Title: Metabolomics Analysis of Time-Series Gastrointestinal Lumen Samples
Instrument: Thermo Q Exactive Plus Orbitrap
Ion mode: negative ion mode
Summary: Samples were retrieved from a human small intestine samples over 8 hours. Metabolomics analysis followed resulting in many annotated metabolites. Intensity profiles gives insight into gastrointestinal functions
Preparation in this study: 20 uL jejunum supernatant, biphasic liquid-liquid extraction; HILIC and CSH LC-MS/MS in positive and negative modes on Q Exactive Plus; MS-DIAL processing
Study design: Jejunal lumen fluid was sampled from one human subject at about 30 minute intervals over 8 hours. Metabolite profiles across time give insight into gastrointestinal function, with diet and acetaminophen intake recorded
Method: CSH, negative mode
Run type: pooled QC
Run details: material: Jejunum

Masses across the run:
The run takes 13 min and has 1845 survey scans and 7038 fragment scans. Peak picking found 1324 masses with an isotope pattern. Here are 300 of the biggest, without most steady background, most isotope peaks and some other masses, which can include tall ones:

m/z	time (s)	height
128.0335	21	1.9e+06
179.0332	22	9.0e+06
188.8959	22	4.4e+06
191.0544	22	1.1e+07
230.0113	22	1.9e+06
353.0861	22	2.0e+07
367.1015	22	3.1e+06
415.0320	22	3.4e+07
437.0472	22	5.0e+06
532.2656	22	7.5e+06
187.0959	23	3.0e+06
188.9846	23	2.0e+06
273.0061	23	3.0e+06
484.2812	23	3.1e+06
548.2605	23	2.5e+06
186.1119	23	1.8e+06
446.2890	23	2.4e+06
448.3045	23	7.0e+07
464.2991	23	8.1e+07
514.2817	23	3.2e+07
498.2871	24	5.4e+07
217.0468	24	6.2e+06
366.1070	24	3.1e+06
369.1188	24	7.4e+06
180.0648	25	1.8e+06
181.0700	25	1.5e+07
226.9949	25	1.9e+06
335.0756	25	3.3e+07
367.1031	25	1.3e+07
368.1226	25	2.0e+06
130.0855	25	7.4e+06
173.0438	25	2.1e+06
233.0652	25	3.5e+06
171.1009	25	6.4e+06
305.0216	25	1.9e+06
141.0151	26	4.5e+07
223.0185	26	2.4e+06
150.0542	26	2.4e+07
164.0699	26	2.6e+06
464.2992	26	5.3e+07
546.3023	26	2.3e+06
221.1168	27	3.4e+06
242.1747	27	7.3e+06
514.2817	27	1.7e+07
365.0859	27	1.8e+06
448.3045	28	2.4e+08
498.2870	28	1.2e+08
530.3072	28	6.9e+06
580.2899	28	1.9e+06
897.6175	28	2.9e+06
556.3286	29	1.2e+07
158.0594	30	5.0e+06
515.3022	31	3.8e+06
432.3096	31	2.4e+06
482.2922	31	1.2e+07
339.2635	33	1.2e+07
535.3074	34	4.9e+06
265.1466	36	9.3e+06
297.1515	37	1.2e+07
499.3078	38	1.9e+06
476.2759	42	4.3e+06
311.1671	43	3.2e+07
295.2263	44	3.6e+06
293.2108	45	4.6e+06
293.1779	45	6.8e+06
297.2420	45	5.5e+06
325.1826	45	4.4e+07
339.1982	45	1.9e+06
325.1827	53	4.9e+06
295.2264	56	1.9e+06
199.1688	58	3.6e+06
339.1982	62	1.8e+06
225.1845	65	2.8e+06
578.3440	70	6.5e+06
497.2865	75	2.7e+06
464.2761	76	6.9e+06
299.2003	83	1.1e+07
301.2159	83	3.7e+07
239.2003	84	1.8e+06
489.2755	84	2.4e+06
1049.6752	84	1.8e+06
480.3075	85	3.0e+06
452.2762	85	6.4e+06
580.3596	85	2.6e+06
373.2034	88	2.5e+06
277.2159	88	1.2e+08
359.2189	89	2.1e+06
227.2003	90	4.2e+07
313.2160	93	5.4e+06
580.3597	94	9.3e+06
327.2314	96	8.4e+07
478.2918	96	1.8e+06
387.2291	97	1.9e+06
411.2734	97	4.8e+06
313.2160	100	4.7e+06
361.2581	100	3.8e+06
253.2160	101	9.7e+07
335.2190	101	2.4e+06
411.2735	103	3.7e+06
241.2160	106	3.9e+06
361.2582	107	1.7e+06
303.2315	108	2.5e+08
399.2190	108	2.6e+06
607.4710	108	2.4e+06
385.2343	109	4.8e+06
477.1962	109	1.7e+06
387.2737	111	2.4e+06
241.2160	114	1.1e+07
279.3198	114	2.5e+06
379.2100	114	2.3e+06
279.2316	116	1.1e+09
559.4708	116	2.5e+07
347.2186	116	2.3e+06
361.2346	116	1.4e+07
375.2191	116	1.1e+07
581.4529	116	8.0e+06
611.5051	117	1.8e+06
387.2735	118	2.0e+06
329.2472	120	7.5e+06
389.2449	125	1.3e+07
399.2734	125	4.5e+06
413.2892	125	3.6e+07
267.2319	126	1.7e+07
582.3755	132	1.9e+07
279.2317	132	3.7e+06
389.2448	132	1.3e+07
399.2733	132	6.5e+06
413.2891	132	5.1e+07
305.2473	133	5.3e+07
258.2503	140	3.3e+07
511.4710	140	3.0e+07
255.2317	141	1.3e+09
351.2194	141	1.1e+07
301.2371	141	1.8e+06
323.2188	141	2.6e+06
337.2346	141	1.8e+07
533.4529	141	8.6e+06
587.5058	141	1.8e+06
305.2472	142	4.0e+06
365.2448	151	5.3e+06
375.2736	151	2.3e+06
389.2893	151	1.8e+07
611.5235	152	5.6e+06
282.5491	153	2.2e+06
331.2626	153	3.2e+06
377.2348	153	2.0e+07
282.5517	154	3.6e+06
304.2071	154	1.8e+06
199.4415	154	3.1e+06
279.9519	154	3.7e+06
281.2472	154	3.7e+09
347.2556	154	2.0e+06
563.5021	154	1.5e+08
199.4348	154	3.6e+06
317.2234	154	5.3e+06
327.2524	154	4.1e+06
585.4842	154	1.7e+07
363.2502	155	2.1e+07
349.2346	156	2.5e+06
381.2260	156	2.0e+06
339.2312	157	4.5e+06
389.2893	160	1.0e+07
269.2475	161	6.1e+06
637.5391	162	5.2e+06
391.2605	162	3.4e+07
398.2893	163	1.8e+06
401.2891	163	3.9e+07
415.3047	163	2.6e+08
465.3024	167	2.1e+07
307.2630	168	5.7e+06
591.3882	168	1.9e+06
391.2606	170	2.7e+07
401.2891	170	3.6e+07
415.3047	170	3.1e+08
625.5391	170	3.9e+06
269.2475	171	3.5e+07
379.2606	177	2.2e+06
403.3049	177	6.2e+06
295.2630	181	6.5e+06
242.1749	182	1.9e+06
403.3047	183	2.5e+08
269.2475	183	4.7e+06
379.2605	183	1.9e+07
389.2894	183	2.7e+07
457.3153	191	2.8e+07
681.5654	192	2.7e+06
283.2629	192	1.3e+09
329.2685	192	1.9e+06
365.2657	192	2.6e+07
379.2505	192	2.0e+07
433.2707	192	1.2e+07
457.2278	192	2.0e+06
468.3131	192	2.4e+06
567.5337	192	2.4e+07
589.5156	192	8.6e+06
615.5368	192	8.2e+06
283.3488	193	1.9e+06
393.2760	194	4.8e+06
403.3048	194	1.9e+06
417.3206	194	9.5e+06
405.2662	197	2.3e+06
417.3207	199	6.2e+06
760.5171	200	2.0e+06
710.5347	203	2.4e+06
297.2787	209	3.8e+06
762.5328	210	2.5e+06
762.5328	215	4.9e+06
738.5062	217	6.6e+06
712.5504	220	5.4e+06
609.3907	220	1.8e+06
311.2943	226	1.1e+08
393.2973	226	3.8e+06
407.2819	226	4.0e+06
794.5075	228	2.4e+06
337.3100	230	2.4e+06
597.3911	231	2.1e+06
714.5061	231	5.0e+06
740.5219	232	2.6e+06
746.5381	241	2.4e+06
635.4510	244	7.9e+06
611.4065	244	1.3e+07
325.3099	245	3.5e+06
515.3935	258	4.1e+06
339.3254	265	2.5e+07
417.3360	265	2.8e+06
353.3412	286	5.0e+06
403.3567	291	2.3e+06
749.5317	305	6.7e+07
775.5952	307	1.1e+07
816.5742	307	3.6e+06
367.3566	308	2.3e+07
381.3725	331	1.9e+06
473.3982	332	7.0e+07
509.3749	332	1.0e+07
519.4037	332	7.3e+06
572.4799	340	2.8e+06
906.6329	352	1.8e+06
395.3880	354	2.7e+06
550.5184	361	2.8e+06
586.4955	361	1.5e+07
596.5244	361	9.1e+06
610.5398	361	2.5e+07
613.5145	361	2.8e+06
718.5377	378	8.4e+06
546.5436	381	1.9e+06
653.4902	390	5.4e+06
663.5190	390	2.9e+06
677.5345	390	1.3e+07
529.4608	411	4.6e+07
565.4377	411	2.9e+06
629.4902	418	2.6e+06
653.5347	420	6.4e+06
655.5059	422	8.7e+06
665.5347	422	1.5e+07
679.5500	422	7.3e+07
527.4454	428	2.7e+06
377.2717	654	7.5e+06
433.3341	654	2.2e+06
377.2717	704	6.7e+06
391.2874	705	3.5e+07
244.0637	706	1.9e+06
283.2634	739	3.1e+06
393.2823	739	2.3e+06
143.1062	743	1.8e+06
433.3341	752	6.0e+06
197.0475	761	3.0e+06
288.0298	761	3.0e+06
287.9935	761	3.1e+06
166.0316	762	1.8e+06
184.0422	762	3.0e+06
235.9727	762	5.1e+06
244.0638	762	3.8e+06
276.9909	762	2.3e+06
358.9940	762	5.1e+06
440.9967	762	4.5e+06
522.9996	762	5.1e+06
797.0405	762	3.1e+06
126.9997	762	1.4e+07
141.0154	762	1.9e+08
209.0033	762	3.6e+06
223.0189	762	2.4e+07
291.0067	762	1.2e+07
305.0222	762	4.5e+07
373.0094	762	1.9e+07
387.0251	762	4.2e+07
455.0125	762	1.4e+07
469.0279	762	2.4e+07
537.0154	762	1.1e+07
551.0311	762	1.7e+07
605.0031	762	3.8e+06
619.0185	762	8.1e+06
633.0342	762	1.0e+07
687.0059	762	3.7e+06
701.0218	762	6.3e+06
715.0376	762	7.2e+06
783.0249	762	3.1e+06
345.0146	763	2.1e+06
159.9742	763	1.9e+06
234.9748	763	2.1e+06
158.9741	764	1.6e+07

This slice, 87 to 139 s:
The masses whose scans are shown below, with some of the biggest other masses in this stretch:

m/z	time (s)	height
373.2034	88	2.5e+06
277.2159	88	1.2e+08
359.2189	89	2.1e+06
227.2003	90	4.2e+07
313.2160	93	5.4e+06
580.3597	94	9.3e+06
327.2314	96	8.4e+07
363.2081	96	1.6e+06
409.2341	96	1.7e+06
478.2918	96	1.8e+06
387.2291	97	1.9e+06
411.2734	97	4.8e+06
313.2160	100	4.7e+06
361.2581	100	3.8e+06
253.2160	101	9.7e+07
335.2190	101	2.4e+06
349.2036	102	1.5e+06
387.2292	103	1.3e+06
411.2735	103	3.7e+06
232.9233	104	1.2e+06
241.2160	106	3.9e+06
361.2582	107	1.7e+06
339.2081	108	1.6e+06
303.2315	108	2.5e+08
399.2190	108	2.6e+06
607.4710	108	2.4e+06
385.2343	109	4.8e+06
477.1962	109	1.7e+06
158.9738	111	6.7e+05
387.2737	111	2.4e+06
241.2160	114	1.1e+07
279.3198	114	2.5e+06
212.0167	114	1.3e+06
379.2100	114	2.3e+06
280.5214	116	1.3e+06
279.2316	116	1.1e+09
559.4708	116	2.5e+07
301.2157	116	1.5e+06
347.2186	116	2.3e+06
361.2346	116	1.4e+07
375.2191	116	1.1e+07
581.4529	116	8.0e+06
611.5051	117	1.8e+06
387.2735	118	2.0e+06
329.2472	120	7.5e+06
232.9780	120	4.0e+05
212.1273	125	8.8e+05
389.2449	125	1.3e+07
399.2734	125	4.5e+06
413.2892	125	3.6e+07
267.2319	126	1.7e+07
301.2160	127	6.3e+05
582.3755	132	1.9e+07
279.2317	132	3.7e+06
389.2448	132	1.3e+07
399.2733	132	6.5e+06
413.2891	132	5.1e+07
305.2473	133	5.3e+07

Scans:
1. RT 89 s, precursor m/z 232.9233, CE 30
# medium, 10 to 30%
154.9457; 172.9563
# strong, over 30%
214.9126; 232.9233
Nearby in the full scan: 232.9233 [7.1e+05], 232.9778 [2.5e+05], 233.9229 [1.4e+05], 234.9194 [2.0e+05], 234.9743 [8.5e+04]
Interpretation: Reads as inorganic or metal-containing ion.

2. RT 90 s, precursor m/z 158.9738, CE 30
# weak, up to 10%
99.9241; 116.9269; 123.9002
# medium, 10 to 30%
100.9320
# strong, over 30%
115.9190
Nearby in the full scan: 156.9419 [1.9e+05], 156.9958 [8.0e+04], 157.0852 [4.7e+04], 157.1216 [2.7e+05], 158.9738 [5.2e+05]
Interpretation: Reads as inorganic or metal-containing ion.

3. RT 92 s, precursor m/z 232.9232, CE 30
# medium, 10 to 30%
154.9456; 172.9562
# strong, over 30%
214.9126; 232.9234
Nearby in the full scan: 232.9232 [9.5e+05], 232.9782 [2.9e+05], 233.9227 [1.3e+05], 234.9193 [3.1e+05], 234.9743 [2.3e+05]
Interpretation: Reads as inorganic or metal-containing ion.

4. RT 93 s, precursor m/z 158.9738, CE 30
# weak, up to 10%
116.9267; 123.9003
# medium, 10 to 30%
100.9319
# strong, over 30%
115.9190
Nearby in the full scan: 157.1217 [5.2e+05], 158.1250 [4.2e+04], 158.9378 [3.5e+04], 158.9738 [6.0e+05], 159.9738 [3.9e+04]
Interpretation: Reads as inorganic or metal-containing ion.

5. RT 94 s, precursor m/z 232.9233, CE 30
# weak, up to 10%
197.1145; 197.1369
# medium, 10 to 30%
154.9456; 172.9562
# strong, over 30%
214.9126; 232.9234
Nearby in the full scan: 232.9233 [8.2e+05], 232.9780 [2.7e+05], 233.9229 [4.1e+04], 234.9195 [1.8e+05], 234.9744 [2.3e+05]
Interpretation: Reads as inorganic or metal-containing ion.

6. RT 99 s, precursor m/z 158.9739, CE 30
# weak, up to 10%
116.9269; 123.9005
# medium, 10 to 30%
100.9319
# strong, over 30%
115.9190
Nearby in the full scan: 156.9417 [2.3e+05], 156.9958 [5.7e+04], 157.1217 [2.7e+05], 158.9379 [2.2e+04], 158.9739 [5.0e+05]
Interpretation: Reads as inorganic or metal-containing ion.

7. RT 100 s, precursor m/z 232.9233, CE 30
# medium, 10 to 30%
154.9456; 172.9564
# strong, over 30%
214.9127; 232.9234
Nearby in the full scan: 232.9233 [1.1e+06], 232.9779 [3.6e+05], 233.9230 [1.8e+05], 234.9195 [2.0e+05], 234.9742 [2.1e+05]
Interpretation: Reads as inorganic or metal-containing ion.

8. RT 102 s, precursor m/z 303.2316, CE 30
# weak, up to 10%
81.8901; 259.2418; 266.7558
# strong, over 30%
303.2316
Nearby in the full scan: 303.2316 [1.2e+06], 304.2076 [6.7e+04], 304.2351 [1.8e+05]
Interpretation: Likely formula C20H32O2 ([M-H]-, ion C20H31O2-).

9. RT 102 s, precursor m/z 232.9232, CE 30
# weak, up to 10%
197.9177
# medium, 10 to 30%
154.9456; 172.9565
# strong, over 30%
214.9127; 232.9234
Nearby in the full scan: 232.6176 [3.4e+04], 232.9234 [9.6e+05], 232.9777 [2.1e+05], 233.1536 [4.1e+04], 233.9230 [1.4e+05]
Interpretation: Reads as inorganic or metal-containing ion.

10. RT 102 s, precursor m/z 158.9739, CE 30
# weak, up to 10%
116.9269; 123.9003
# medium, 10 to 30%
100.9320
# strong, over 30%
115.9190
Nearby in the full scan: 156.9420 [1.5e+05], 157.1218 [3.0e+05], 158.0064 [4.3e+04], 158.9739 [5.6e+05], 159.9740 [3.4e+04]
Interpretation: Reads as inorganic or metal-containing ion.

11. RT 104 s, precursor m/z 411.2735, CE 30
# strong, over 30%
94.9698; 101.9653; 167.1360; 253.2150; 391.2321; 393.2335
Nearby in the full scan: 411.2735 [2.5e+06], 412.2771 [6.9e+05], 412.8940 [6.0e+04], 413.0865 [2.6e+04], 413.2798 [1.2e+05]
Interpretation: Tentative composition C23H39O6-. A better scan would help confirm this. Much of the strong signal is not assigned to this ion.

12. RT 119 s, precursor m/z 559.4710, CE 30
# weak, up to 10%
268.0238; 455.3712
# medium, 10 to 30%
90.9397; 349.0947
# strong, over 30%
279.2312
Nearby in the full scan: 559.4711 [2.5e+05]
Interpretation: Composition C36H63O4-; not identified further.

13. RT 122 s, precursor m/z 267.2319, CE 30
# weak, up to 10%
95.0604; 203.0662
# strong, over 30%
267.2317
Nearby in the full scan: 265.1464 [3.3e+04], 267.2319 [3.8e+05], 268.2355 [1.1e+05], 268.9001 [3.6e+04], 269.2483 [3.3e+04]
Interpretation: Composition C17H31O2-; not identified further. A better scan would help confirm this.

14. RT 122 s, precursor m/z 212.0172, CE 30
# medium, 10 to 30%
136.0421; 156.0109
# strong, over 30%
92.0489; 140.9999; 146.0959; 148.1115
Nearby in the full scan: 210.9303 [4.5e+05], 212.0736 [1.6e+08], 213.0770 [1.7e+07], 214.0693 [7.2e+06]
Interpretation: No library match. No formula scored well. The spectrum may be mixed.

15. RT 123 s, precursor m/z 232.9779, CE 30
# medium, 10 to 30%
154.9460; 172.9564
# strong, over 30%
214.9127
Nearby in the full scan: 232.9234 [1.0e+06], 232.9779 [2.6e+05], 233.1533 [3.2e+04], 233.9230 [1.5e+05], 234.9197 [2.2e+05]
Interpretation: Reads as inorganic or metal-containing ion. The spectrum may be mixed.

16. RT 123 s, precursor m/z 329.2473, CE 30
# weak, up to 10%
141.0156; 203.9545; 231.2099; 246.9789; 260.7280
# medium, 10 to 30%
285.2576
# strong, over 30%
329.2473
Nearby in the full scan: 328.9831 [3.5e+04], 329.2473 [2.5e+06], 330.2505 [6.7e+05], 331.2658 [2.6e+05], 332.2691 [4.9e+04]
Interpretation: Assigned ions: 285.2576 C21H33-, 231.2099 C17H27-. Likely formula C22H34O2 ([M-H]-, ion C22H33O2-). Class: Fatty Acyls.

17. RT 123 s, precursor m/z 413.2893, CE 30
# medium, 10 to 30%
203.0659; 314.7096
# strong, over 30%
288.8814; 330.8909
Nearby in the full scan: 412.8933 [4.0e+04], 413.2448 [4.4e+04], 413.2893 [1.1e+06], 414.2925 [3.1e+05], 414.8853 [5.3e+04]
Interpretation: Tentative composition C23H41O6-. Much of the strong signal is not assigned to this ion.

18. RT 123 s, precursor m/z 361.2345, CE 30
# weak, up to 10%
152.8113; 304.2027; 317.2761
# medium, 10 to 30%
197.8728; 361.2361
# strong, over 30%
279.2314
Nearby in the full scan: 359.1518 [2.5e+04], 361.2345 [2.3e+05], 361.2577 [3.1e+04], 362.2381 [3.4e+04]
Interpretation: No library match. No formula scored well.

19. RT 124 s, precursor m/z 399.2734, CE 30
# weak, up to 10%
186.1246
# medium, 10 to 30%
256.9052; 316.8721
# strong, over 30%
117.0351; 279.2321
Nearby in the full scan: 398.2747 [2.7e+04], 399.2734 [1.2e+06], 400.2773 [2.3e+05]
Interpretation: Appears at about the same time as scan 17, and together they fit one molecule, C21H38O4, as [M+CH3COO]- there and [M+HCOO]- here. A weak lead: MG 18:2, C21H38O4, [M+HCOO]-.

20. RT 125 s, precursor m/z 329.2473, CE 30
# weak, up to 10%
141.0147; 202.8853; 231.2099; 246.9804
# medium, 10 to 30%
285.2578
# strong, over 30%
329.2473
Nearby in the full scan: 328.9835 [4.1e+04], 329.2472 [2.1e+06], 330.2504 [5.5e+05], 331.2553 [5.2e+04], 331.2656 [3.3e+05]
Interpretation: Fragments: 285.2578 C21H33-, 231.2099 C17H27-. Likely formula C22H34O2 ([M-H]-, ion C22H33O2-).

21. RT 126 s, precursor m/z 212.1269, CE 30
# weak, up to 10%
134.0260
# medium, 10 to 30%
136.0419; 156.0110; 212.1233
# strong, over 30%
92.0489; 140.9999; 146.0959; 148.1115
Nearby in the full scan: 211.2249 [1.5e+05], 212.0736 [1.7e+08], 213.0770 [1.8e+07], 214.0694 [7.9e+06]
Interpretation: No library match. No formula scored well. Neutral losses: CH2O2 + H2O to 148.1115. The spectrum may be mixed.

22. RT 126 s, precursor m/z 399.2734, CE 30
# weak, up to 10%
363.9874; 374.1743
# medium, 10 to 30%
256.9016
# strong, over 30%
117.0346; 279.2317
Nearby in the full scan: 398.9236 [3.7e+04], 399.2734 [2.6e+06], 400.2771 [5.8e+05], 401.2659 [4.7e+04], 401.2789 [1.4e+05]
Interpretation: Appears at about the same time as scan 17, and the two masses fit one molecule, C21H38O4, as [M+CH3COO]- there and [M+HCOO]- here. A weak lead: MG 18:2, C21H38O4, [M+HCOO]-.

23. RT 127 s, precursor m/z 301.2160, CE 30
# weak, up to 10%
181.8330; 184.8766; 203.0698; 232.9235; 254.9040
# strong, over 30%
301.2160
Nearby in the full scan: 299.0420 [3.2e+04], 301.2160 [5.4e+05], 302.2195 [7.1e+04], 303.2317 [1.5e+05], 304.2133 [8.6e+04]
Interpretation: Tentative composition C20H29O2-.

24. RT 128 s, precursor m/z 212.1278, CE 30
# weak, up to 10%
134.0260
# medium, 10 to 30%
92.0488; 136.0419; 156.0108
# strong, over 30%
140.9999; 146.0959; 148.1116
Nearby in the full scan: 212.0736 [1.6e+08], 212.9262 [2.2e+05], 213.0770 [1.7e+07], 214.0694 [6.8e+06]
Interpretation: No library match. No formula scored well. Neutral losses: CH2O2 + H2O to 148.1116. The spectrum may be mixed.

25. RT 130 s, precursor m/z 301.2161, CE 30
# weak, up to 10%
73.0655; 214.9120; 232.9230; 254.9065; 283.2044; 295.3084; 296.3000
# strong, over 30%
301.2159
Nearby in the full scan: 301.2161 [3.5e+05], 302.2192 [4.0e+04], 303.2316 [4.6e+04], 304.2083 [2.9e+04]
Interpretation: Composition C20H29O2-; not identified further. A better scan would help confirm this.

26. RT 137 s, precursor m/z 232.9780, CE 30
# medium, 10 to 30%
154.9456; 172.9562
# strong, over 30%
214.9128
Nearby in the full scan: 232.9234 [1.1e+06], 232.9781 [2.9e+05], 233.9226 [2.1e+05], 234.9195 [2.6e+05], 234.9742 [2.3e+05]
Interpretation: Reads as inorganic or metal-containing ion. The spectrum may be mixed.

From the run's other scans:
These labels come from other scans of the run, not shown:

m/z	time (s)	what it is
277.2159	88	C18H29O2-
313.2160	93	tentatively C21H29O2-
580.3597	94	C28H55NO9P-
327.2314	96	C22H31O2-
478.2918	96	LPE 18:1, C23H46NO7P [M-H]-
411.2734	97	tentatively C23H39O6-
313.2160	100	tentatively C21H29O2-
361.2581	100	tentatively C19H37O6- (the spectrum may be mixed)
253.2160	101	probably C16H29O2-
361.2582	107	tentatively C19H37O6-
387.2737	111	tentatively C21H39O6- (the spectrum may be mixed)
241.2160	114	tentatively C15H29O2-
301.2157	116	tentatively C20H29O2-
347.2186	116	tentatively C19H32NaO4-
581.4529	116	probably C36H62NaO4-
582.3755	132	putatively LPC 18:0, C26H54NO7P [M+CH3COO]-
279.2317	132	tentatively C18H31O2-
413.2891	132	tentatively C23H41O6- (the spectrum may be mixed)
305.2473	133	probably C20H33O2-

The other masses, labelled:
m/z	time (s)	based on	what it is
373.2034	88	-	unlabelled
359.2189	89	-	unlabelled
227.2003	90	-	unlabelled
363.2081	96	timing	probably [M+Cl]- of the molecule that gives 327.2314 (C22H32O2)
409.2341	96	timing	probably [M-H+CH3COONa]- of the molecule that gives 327.2314 (C22H32O2)
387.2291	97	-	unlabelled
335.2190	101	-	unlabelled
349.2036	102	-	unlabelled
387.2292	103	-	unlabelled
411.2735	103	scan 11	tentatively C23H39O6- (the spectrum may be mixed)
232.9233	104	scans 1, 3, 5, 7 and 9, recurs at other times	probably an inorganic or metal-containing ion (perhaps background, or a peak's tail)
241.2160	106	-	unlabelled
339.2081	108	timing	probably [M+Cl]- of the molecule that gives 303.2315 (C20H32O2)
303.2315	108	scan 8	probably C20H32O2 [M-H]-
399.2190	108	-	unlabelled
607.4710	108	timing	probably [2M-H]- of the molecule that gives 303.2315 (C20H32O2)
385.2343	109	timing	probably [M-H+CH3COONa]- of the molecule that gives 303.2315 (C20H32O2)
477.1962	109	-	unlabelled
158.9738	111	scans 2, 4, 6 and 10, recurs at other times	probably an inorganic or metal-containing ion (perhaps background, or a peak's tail)
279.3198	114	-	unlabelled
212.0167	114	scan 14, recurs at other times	unlabelled (perhaps background, or a peak's tail)
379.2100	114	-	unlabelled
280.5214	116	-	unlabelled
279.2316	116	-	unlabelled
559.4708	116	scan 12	C36H63O4-
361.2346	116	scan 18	unlabelled
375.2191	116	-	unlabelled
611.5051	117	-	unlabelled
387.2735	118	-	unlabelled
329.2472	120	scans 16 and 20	probably C22H34O2 [M-H]-
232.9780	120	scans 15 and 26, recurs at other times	probably an inorganic or metal-containing ion (perhaps background, or a peak's tail)
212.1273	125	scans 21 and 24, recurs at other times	unlabelled (perhaps background, or a peak's tail)
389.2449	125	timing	probably [M+Cl]- of the molecule that gives 399.2734 (tentatively MG 18:2)
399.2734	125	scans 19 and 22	tentatively MG 18:2, C21H38O4 [M+HCOO]-
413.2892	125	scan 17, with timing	probably [M+CH3COO]- of the molecule that gives 399.2734 (tentatively MG 18:2)
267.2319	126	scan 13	probably C17H31O2-
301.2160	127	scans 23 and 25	tentatively C20H29O2-
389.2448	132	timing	probably [M+Cl]- of the molecule that gives 413.2891 (tentatively C21H38O4)
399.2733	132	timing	probably [M+HCOO]- of the molecule that gives 413.2891 (tentatively C21H38O4)

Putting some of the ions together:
- At 96 s, 3 masses probably come from one molecule, C22H32O2: 327.2314 [M-H]-, 363.2081 [M+Cl]- and 409.2341 [M-H+CH3COONa]-.
- At 108 s, 4 masses probably come from one molecule, C20H32O2: 303.2315 [M-H]-, 339.2081 [M+Cl]-, 385.2343 [M-H+CH3COONa]- and 607.4710 [2M-H]-.
- At 125 s, 3 masses probably come from one molecule, tentatively MG 18:2 (C21H38O4): 399.2734 [M+HCOO]-, 413.2892 [M+CH3COO]- and 389.2449 [M+Cl]-.
- At 132 s, 3 masses probably come from one molecule, C21H38O4: 413.2891 [M+CH3COO]-, 399.2733 [M+HCOO]- and 389.2448 [M+Cl]-.